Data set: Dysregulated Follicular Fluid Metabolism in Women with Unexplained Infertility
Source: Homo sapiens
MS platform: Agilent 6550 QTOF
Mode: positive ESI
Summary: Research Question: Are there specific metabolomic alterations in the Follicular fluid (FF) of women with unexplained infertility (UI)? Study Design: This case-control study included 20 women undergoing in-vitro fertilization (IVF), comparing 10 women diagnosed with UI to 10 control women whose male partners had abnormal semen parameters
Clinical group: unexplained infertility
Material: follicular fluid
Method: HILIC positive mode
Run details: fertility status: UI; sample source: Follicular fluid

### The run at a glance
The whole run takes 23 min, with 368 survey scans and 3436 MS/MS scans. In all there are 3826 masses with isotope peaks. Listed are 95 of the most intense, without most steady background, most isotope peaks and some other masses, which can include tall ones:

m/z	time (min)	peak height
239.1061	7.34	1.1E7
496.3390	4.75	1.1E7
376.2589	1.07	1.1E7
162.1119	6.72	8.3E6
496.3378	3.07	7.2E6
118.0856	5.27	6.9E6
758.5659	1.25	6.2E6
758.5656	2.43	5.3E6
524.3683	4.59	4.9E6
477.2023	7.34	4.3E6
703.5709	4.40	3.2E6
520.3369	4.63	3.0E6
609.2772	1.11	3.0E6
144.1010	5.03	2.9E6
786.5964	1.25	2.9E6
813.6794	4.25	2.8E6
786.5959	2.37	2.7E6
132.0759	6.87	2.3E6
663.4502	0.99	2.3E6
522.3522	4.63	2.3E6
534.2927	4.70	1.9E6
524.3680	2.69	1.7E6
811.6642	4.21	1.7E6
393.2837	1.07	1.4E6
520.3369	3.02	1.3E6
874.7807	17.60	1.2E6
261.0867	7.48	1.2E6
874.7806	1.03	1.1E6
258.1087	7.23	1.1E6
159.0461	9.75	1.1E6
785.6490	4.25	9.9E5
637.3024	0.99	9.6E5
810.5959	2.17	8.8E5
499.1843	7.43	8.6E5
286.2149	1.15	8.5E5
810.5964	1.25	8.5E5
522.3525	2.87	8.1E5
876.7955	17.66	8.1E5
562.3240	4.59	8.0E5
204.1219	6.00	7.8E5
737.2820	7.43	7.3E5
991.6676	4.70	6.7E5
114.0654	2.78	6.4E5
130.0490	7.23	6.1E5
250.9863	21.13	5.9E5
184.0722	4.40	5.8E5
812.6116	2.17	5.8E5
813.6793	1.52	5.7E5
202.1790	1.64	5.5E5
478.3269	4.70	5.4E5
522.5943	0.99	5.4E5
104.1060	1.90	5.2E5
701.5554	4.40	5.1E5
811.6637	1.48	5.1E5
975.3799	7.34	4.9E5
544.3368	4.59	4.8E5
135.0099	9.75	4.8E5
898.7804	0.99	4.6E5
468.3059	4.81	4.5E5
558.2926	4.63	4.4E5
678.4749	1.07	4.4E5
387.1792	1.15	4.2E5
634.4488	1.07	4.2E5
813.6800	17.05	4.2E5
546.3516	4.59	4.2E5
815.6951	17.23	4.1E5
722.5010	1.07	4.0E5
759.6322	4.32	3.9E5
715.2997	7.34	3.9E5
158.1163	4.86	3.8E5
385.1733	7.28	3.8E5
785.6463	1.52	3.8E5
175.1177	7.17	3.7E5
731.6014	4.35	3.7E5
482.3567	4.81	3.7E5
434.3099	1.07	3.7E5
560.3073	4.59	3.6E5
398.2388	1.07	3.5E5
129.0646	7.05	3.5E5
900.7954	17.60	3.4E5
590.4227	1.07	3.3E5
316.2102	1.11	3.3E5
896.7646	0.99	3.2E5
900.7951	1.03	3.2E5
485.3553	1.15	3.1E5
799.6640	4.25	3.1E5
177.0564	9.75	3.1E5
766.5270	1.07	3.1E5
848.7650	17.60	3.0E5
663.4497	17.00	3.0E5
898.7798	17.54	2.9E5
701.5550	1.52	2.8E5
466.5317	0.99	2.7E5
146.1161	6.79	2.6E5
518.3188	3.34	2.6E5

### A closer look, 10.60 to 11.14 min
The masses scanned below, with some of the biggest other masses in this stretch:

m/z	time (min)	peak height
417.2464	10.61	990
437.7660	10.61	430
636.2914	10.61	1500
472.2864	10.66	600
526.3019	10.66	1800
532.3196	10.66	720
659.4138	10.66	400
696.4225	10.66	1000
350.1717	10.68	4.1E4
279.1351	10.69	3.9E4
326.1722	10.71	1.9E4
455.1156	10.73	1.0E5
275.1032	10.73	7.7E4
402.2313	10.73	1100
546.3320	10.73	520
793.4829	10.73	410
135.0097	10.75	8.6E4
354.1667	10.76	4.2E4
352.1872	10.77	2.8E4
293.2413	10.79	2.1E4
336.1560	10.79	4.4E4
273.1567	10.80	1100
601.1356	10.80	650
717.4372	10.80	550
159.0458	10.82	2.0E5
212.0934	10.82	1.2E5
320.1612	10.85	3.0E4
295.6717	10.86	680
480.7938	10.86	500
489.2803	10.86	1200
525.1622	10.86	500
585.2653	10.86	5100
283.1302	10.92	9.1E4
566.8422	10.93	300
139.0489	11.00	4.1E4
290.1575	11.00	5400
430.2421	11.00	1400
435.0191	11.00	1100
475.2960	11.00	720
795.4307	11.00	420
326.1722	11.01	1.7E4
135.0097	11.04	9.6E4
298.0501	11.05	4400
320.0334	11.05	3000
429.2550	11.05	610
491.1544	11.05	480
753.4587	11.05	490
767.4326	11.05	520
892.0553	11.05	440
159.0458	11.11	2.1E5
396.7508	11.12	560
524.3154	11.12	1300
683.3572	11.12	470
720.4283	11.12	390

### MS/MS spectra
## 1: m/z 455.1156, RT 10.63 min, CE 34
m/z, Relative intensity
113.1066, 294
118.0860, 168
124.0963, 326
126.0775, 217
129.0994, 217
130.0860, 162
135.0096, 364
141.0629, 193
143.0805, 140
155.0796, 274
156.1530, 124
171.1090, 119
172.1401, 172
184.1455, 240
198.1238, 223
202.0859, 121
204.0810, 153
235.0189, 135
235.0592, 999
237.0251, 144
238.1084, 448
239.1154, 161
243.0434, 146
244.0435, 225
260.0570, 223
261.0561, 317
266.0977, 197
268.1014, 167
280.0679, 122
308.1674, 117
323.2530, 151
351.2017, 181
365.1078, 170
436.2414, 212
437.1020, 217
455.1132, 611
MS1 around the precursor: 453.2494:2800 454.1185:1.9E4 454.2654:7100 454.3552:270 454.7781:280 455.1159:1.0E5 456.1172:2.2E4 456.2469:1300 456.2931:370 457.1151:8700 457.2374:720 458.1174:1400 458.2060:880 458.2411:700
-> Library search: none. Tentative formulas, best first: C13H23N6O10S+, score 0.20. Low-mass fragments fit 155.0796 C7H11N2O2+, 143.0805 C6H11N2O2+, 113.1066 C6H13N2+.

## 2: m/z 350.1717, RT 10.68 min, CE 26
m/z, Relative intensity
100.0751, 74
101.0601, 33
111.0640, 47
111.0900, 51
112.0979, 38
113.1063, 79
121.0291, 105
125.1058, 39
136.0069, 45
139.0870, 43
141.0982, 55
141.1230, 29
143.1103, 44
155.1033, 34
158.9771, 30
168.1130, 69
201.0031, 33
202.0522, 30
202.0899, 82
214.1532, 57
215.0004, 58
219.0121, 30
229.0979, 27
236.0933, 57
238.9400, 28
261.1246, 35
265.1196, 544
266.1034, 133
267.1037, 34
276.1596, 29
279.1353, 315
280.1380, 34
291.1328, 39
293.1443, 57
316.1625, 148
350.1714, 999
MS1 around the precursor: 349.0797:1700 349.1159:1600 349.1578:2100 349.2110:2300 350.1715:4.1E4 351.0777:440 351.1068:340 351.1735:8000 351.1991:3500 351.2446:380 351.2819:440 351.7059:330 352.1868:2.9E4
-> Probably not a sample metabolite as such: iron adduct ion, FeC15H34O5+. (p = 0.57)

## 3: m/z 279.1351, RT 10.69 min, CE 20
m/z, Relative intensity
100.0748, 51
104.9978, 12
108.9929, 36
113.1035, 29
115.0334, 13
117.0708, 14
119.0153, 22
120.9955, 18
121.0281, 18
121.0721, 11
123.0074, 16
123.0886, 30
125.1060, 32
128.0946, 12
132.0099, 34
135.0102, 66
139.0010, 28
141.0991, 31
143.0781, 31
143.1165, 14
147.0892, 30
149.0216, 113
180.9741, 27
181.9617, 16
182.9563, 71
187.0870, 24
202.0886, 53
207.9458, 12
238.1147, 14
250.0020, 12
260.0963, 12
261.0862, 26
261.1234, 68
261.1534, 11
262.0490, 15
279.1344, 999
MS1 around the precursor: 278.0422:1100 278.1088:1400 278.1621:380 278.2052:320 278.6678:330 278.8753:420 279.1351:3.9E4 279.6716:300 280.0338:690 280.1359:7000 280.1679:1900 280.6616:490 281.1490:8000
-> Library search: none. No formula scored well. Neutral losses: H2O to 261.1234. Low-mass fragments fit 143.1165 C7H15N2O+, 125.1060 C7H13N2+, 100.0748 C5H10NO+.

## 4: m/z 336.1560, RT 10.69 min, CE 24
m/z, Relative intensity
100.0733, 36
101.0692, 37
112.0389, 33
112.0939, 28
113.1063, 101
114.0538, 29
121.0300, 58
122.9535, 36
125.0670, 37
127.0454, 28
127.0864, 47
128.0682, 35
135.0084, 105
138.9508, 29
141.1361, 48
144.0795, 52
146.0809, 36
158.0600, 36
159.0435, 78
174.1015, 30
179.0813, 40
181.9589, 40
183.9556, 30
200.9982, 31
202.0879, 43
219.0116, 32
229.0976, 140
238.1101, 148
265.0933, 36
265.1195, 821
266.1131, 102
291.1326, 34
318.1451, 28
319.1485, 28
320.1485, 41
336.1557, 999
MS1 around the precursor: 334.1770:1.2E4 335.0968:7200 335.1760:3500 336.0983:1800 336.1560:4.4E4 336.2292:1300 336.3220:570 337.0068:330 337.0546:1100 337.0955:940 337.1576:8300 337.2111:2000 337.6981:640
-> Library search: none. Tentative formulas, best first: C13H26N3O5S+, score 0.09. Low-mass fragments fit 144.0795 C10H10N+, 113.1063 C6H13N2+.

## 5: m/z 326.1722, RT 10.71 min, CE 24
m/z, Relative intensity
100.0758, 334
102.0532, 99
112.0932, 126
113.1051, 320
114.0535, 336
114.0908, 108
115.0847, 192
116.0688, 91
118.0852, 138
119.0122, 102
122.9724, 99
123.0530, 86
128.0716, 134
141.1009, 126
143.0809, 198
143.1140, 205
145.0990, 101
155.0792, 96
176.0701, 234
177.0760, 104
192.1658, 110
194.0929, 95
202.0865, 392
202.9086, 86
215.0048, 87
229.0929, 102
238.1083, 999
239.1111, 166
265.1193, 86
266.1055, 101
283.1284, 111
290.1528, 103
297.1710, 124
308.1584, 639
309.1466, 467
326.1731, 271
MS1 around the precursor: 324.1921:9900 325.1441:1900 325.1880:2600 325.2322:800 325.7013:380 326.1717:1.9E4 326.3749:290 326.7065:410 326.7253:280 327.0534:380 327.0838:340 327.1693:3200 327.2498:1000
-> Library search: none. No formula scored well. Low-mass fragments fit 141.1009 C7H13N2O+, 118.0852 C5H12NO2+, 114.0908 C6H12NO+, 114.0535 C5H8NO2+.

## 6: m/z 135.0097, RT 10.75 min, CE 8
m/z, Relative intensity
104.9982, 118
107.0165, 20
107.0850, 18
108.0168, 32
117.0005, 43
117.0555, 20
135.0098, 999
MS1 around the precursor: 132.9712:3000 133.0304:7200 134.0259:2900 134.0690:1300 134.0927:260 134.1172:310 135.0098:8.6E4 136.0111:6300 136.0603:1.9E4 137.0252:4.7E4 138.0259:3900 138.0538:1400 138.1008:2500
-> Best ion formula, uncertain: C4H7O3S+. May be an in-source fragment.

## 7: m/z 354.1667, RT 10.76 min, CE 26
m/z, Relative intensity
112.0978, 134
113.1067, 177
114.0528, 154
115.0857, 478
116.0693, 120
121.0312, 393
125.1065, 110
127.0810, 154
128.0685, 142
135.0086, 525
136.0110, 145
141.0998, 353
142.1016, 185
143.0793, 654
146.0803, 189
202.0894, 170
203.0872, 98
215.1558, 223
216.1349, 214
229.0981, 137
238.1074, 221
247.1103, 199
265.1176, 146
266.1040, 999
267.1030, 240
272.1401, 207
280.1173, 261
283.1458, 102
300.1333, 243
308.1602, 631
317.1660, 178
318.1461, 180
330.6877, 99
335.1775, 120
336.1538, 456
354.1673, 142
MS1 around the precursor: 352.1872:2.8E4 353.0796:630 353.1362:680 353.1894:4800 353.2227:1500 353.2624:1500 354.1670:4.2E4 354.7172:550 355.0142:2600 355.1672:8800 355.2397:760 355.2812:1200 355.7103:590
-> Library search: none. No formula scored well. Neutral losses: 2 H2O to 318.1461, CH2O2 to 308.1602. Low-mass fragments fit 146.0803 C6H12NO3+, 125.1065 C7H13N2+, 116.0693 C5H10NO2+, 115.0857 C5H11N2O+, 113.1067 C6H13N2+.

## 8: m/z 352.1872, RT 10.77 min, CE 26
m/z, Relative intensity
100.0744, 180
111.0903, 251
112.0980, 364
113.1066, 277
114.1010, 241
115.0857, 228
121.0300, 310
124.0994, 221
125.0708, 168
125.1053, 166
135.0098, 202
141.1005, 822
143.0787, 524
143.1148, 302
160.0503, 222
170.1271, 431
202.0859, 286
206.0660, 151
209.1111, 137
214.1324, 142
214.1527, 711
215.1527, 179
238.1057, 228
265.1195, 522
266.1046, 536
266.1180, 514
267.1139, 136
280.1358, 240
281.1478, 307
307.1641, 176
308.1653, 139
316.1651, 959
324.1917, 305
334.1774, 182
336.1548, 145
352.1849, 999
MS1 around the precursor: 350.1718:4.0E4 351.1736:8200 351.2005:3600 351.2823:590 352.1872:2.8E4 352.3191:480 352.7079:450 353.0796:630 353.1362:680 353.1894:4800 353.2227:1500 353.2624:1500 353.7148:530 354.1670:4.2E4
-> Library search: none. Tentative formulas, best first: C14H30N3O5S+, score 0.18. Neutral losses: CO to 324.1917, 2 H2O to 316.1651. Low-mass fragments fit 170.1271 C8H16N3O+, 141.1005 C7H13N2O+, 115.0857 C5H11N2O+, 114.1010 C5H12N3+, 113.1066 C6H13N2+, 111.0903 C6H11N2+, 100.0744 C5H10NO+.

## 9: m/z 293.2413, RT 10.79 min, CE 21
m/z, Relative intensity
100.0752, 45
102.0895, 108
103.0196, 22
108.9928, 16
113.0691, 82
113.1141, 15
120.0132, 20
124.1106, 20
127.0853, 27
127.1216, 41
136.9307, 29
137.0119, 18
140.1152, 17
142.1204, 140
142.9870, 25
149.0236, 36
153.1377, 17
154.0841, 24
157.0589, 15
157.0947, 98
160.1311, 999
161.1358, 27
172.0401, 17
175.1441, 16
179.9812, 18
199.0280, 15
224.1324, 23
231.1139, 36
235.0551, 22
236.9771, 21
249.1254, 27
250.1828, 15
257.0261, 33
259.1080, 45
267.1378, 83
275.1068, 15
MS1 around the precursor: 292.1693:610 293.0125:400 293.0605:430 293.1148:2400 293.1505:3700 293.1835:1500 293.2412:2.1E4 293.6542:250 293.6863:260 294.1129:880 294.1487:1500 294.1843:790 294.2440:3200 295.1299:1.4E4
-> Tentatively Edetol, CC(O)CN(CCN(CC(C)O)CC(C)O)CC(C)O (C14H32N2O4, [M+H]+). The call may need more than this one scan. (p = 0.50).
Candidates for C14H32N2O4 [M+H]+, with the chance of each: Edetol, CC(O)CN(CCN(CC(C)O)CC(C)O)CC(C)O 0.50; none of these 0.50
Peak formulas, by exact mass: m/z 100.0752 C5H10NO+; m/z 102.0895 C5H12NO+ loss of C9H21NO3; m/z 113.0691 C5H9N2O+; m/z 127.1216 C7H15N2+; m/z 142.1204 C8H16NO+; m/z 157.0947 C7H13N2O2+; m/z 160.1311 C8H18NO2+ loss of C6H15NO2

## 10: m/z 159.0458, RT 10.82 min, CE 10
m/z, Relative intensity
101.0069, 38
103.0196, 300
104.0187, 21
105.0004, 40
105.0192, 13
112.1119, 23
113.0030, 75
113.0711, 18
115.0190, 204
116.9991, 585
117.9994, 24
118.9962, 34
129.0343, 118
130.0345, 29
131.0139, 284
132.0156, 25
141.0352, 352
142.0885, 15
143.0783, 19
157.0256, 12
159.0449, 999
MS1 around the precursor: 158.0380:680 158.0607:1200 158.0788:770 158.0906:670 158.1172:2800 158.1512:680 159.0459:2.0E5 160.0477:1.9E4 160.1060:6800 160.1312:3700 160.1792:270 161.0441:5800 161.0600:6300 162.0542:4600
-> Composition C7H11O2S+; not identified further. May be an in-source fragment. (p = 0.93).
Peak formulas, by exact mass: m/z 103.0196 C4H7OS+ loss of C3H4O; m/z 105.0004 C3H5O2S+ loss of C4H6; m/z 116.9991 C4H5O2S+ loss of C3H6; m/z 131.0139 C5H7O2S+ loss of C2H4; m/z 141.0352 C7H9OS+ loss of H2O; m/z 159.0449 C7H11O2S+ precursor

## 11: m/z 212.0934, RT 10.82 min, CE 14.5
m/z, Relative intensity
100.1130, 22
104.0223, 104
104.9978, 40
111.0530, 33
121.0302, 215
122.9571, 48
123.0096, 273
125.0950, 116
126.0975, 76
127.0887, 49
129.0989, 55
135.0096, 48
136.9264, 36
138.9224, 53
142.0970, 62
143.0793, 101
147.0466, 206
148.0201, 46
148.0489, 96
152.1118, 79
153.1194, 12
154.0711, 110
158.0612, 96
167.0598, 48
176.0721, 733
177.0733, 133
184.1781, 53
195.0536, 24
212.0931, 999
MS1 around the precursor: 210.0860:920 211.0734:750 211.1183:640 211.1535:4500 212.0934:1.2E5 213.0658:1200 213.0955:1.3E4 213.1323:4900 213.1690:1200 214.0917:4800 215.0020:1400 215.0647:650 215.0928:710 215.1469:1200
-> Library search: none. Tentative formulas, best first: C7H18NO4S+, score 0.49. Neutral losses: 2 H2O to 176.0721, 3 H2O to 158.0612, C3H9NO2 to 121.0302.

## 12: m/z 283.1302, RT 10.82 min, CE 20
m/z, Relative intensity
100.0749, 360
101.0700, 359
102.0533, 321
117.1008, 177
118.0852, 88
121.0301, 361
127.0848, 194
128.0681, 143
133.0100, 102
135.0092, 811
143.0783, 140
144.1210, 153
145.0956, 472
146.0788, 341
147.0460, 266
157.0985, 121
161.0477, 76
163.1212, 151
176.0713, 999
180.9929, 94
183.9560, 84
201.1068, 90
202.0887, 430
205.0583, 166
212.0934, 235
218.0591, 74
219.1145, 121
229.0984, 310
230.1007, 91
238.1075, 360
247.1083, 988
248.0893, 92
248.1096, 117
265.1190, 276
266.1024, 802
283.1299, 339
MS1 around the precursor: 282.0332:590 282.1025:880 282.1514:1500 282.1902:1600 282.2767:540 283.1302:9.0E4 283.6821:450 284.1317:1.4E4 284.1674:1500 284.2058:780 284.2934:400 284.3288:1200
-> C10H23N2O5S+; most likely C10H22N2O5S as [M+H]+. No structure assigned. (p = 0.76).
Peak formulas, by exact mass: m/z 100.0749 C5H10NO+ loss of C5H13NO4S; m/z 101.0700 C4H9N2O+ loss of C6H14O4S; m/z 102.0533 C4H8NO2+ loss of C6H15NO3S; m/z 117.1008 C5H13N2O+ loss of C5H10O4S; m/z 118.0852 C5H12NO2+ loss of C5H11NO3S; m/z 121.0301 C4H9O2S+ loss of C6H14N2O3; m/z 127.0848 C6H11N2O+; m/z 133.0100 C8H5S+; m/z 135.0092 C4H7O3S+ loss of C6H16N2O2; m/z 145.0956 C6H13N2O2+ loss of C4H10O3S; m/z 147.0460 C6H11O2S+ loss of C4H12N2O3; m/z 212.0934 C7H18NO4S+ loss of C3H5NO; m/z 219.1145 C9H19N2O2S+ loss of CH2O2 + H2O; m/z 229.0984 C10H17N2O2S+ loss of 3 H2O; m/z 238.1075 C9H20NO4S+ loss of CH3NO; m/z 247.1083 C10H19N2O3S+ loss of 2 H2O; m/z 265.1190 C10H21N2O4S+ loss of H2O; m/z 266.1024 C10H20NO5S+ loss of NH3; m/z 283.1299 C10H23N2O5S+ precursor

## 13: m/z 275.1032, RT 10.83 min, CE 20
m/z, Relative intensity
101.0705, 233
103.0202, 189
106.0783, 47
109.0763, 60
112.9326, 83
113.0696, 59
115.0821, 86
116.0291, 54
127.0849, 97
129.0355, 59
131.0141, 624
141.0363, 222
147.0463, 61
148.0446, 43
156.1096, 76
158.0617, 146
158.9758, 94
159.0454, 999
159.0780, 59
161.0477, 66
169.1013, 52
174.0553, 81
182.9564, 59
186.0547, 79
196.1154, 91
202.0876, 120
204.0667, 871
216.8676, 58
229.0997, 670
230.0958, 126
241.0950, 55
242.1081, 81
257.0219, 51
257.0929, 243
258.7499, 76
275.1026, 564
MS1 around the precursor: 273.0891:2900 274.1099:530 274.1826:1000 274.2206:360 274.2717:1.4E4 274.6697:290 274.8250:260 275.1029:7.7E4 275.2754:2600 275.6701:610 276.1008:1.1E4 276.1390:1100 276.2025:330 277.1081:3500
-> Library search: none. No formula scored well. Neutral losses: H2O to 257.0929. Low-mass fragments fit 113.0696 C5H9N2O+, 101.0705 C4H9N2O+.

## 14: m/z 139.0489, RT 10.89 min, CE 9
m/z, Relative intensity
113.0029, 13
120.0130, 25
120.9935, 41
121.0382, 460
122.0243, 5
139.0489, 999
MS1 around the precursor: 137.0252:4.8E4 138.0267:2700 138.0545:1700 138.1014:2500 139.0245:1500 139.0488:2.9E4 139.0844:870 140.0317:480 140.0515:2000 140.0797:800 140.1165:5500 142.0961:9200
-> C6H7N2O2+; most likely C6H6N2O2 as [M+H]+. No structure assigned. (p = 0.71).
Candidates for C6H6N2O2 [M+H]+, with the chance of each: Urocanic acid, O=C(O)C=Cc1cnc[nH]1 0.30; Nicoxamat, O=C(NO)c1cccnc1 0.08; 2-aminonicotinic acid, Nc1ncccc1C(=O)O 0.05; 4-aminonicotinic acid, Nc1ccncc1C(=O)O 0.03; none of these 0.54
Peak formulas, by exact mass: m/z 121.0382 C6H5N2O+ loss of H2O; m/z 139.0489 C6H7N2O2+ precursor

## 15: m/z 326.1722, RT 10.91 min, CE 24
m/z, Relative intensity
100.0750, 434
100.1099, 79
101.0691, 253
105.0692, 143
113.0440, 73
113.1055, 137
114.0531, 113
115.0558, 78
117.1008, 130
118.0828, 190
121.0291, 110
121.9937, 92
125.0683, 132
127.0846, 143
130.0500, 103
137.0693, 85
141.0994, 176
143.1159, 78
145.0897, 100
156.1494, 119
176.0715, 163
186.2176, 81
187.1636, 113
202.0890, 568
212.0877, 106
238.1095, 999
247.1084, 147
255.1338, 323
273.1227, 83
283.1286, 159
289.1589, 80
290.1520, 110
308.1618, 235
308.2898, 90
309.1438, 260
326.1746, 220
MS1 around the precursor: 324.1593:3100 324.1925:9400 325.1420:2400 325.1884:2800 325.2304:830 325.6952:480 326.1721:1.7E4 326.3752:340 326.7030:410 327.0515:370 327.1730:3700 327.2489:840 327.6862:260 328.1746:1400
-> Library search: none. No formula scored well. Neutral losses: H2O to 308.1618. Low-mass fragments fit 137.0693 C7H9N2O+, 117.1008 C5H13N2O+, 105.0692 C8H9+, 100.0750 C5H10NO+.

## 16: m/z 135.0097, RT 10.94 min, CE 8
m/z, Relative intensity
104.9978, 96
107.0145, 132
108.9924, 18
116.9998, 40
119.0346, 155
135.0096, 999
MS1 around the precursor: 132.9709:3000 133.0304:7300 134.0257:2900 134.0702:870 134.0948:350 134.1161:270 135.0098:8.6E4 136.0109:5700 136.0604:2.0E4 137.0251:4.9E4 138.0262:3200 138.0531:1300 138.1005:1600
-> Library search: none. No formula scored well. Neutral losses: H2O to 116.9998, CO to 107.0145.

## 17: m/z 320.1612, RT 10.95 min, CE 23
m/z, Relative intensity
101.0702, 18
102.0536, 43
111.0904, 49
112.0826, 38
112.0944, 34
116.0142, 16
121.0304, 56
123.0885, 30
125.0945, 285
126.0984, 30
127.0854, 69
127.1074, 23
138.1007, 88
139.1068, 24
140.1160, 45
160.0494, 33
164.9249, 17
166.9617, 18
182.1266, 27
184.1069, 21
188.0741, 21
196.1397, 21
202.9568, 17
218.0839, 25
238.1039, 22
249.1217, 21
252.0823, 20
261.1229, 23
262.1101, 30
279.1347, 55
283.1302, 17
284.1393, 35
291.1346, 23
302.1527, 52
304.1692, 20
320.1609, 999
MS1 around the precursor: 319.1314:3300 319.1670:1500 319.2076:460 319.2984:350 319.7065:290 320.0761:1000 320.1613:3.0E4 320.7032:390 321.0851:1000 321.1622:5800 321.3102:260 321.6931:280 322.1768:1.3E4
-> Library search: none. No formula scored well. Neutral losses: 2 H2O to 284.1393. Low-mass fragments fit 138.1007 C7H12N3+, 127.0854 C6H11N2O+, 125.0945 C8H13O+, 111.0904 C6H11N2+, 102.0536 C4H8NO2+, 101.0702 C4H9N2O+.

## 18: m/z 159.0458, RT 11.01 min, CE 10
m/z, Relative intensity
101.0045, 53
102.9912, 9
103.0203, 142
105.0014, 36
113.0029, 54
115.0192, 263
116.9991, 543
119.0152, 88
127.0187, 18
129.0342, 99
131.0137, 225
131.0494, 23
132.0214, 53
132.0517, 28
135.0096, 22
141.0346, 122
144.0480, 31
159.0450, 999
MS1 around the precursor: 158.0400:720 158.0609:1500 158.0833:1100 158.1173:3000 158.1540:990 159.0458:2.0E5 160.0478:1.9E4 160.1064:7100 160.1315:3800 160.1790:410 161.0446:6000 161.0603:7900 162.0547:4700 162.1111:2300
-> Composition C7H11O2S+; not identified further. May be an in-source fragment. (p = 0.91).
Peak formulas, by exact mass: m/z 101.0045 C4H5OS+ loss of C3H6O; m/z 103.0203 C4H7OS+ loss of C3H4O; m/z 115.0192 C5H7OS+ loss of C2H4O; m/z 116.9991 C4H5O2S+ loss of C3H6; m/z 119.0152 C4H7O2S+ loss of C3H4; m/z 141.0346 C7H9OS+ loss of H2O; m/z 159.0450 C7H11O2S+ precursor

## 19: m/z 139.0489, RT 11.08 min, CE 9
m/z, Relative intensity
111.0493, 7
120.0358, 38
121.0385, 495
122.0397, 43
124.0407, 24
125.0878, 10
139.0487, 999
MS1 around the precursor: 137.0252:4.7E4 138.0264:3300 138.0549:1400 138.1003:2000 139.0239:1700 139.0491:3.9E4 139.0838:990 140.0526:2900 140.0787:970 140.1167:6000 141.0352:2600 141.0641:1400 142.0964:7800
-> Composition C6H7N2O2+; not identified further. (p = 1.00).
Candidates for C6H6N2O2 [M+H]+, with the chance of each: Nicoxamat, O=C(NO)c1cccnc1 0.16; 2-aminonicotinic acid, Nc1ncccc1C(=O)O 0.05; Urocanic acid, O=C(O)C=Cc1cnc[nH]1 0.05; none of these 0.74
Peak formulas, by exact mass: m/z 121.0385 C6H5N2O+ loss of H2O; m/z 139.0487 C6H7N2O2+ precursor

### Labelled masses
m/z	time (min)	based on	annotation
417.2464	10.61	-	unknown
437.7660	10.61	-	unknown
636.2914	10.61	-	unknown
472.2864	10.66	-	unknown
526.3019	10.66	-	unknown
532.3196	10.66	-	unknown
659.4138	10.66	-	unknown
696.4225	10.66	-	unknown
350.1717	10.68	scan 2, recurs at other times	probably an iron adduct ion (perhaps background, or a peak's tail)
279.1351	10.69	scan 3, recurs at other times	unknown (perhaps background, or a peak's tail)
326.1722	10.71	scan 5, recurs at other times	unknown (perhaps background, or a peak's tail)
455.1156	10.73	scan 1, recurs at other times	unknown (perhaps background, or a peak's tail)
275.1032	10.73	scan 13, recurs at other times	unknown (perhaps background, or a peak's tail)
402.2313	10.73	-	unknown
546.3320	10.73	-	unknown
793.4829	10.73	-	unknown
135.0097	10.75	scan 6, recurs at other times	tentatively C4H7O3S+ (perhaps background, or a peak's tail)
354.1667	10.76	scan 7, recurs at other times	unknown (perhaps background, or a peak's tail)
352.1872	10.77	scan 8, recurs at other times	unknown (perhaps background, or a peak's tail)
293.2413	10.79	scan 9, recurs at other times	tentatively Edetol, C14H32N2O4 [M+H]+, usually a lab contaminant (perhaps background, or a peak's tail)
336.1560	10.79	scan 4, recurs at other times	unknown (perhaps background, or a peak's tail)
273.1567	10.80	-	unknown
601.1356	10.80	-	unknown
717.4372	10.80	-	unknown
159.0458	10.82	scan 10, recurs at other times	probably C7H11O2S+ (perhaps background, or a peak's tail)
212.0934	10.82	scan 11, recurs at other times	unknown (perhaps background, or a peak's tail)
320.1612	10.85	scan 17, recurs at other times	unknown (perhaps background, or a peak's tail)
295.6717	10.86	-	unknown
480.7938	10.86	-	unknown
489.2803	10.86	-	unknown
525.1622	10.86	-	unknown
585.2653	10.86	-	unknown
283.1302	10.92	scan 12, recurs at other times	probably C10H22N2O5S [M+H]+ (perhaps background, or a peak's tail)
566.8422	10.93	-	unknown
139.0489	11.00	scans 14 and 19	probably C6H6N2O2 [M+H]+
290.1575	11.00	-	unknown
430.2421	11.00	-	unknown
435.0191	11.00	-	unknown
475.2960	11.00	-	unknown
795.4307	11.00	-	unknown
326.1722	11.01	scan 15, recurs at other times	unknown (perhaps background, or a peak's tail)
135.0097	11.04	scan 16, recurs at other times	unknown (perhaps background, or a peak's tail)
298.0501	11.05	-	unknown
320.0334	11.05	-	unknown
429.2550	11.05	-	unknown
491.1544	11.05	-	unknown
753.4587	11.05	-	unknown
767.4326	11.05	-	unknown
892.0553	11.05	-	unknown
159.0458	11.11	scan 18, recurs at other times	probably C7H11O2S+ (perhaps background, or a peak's tail)
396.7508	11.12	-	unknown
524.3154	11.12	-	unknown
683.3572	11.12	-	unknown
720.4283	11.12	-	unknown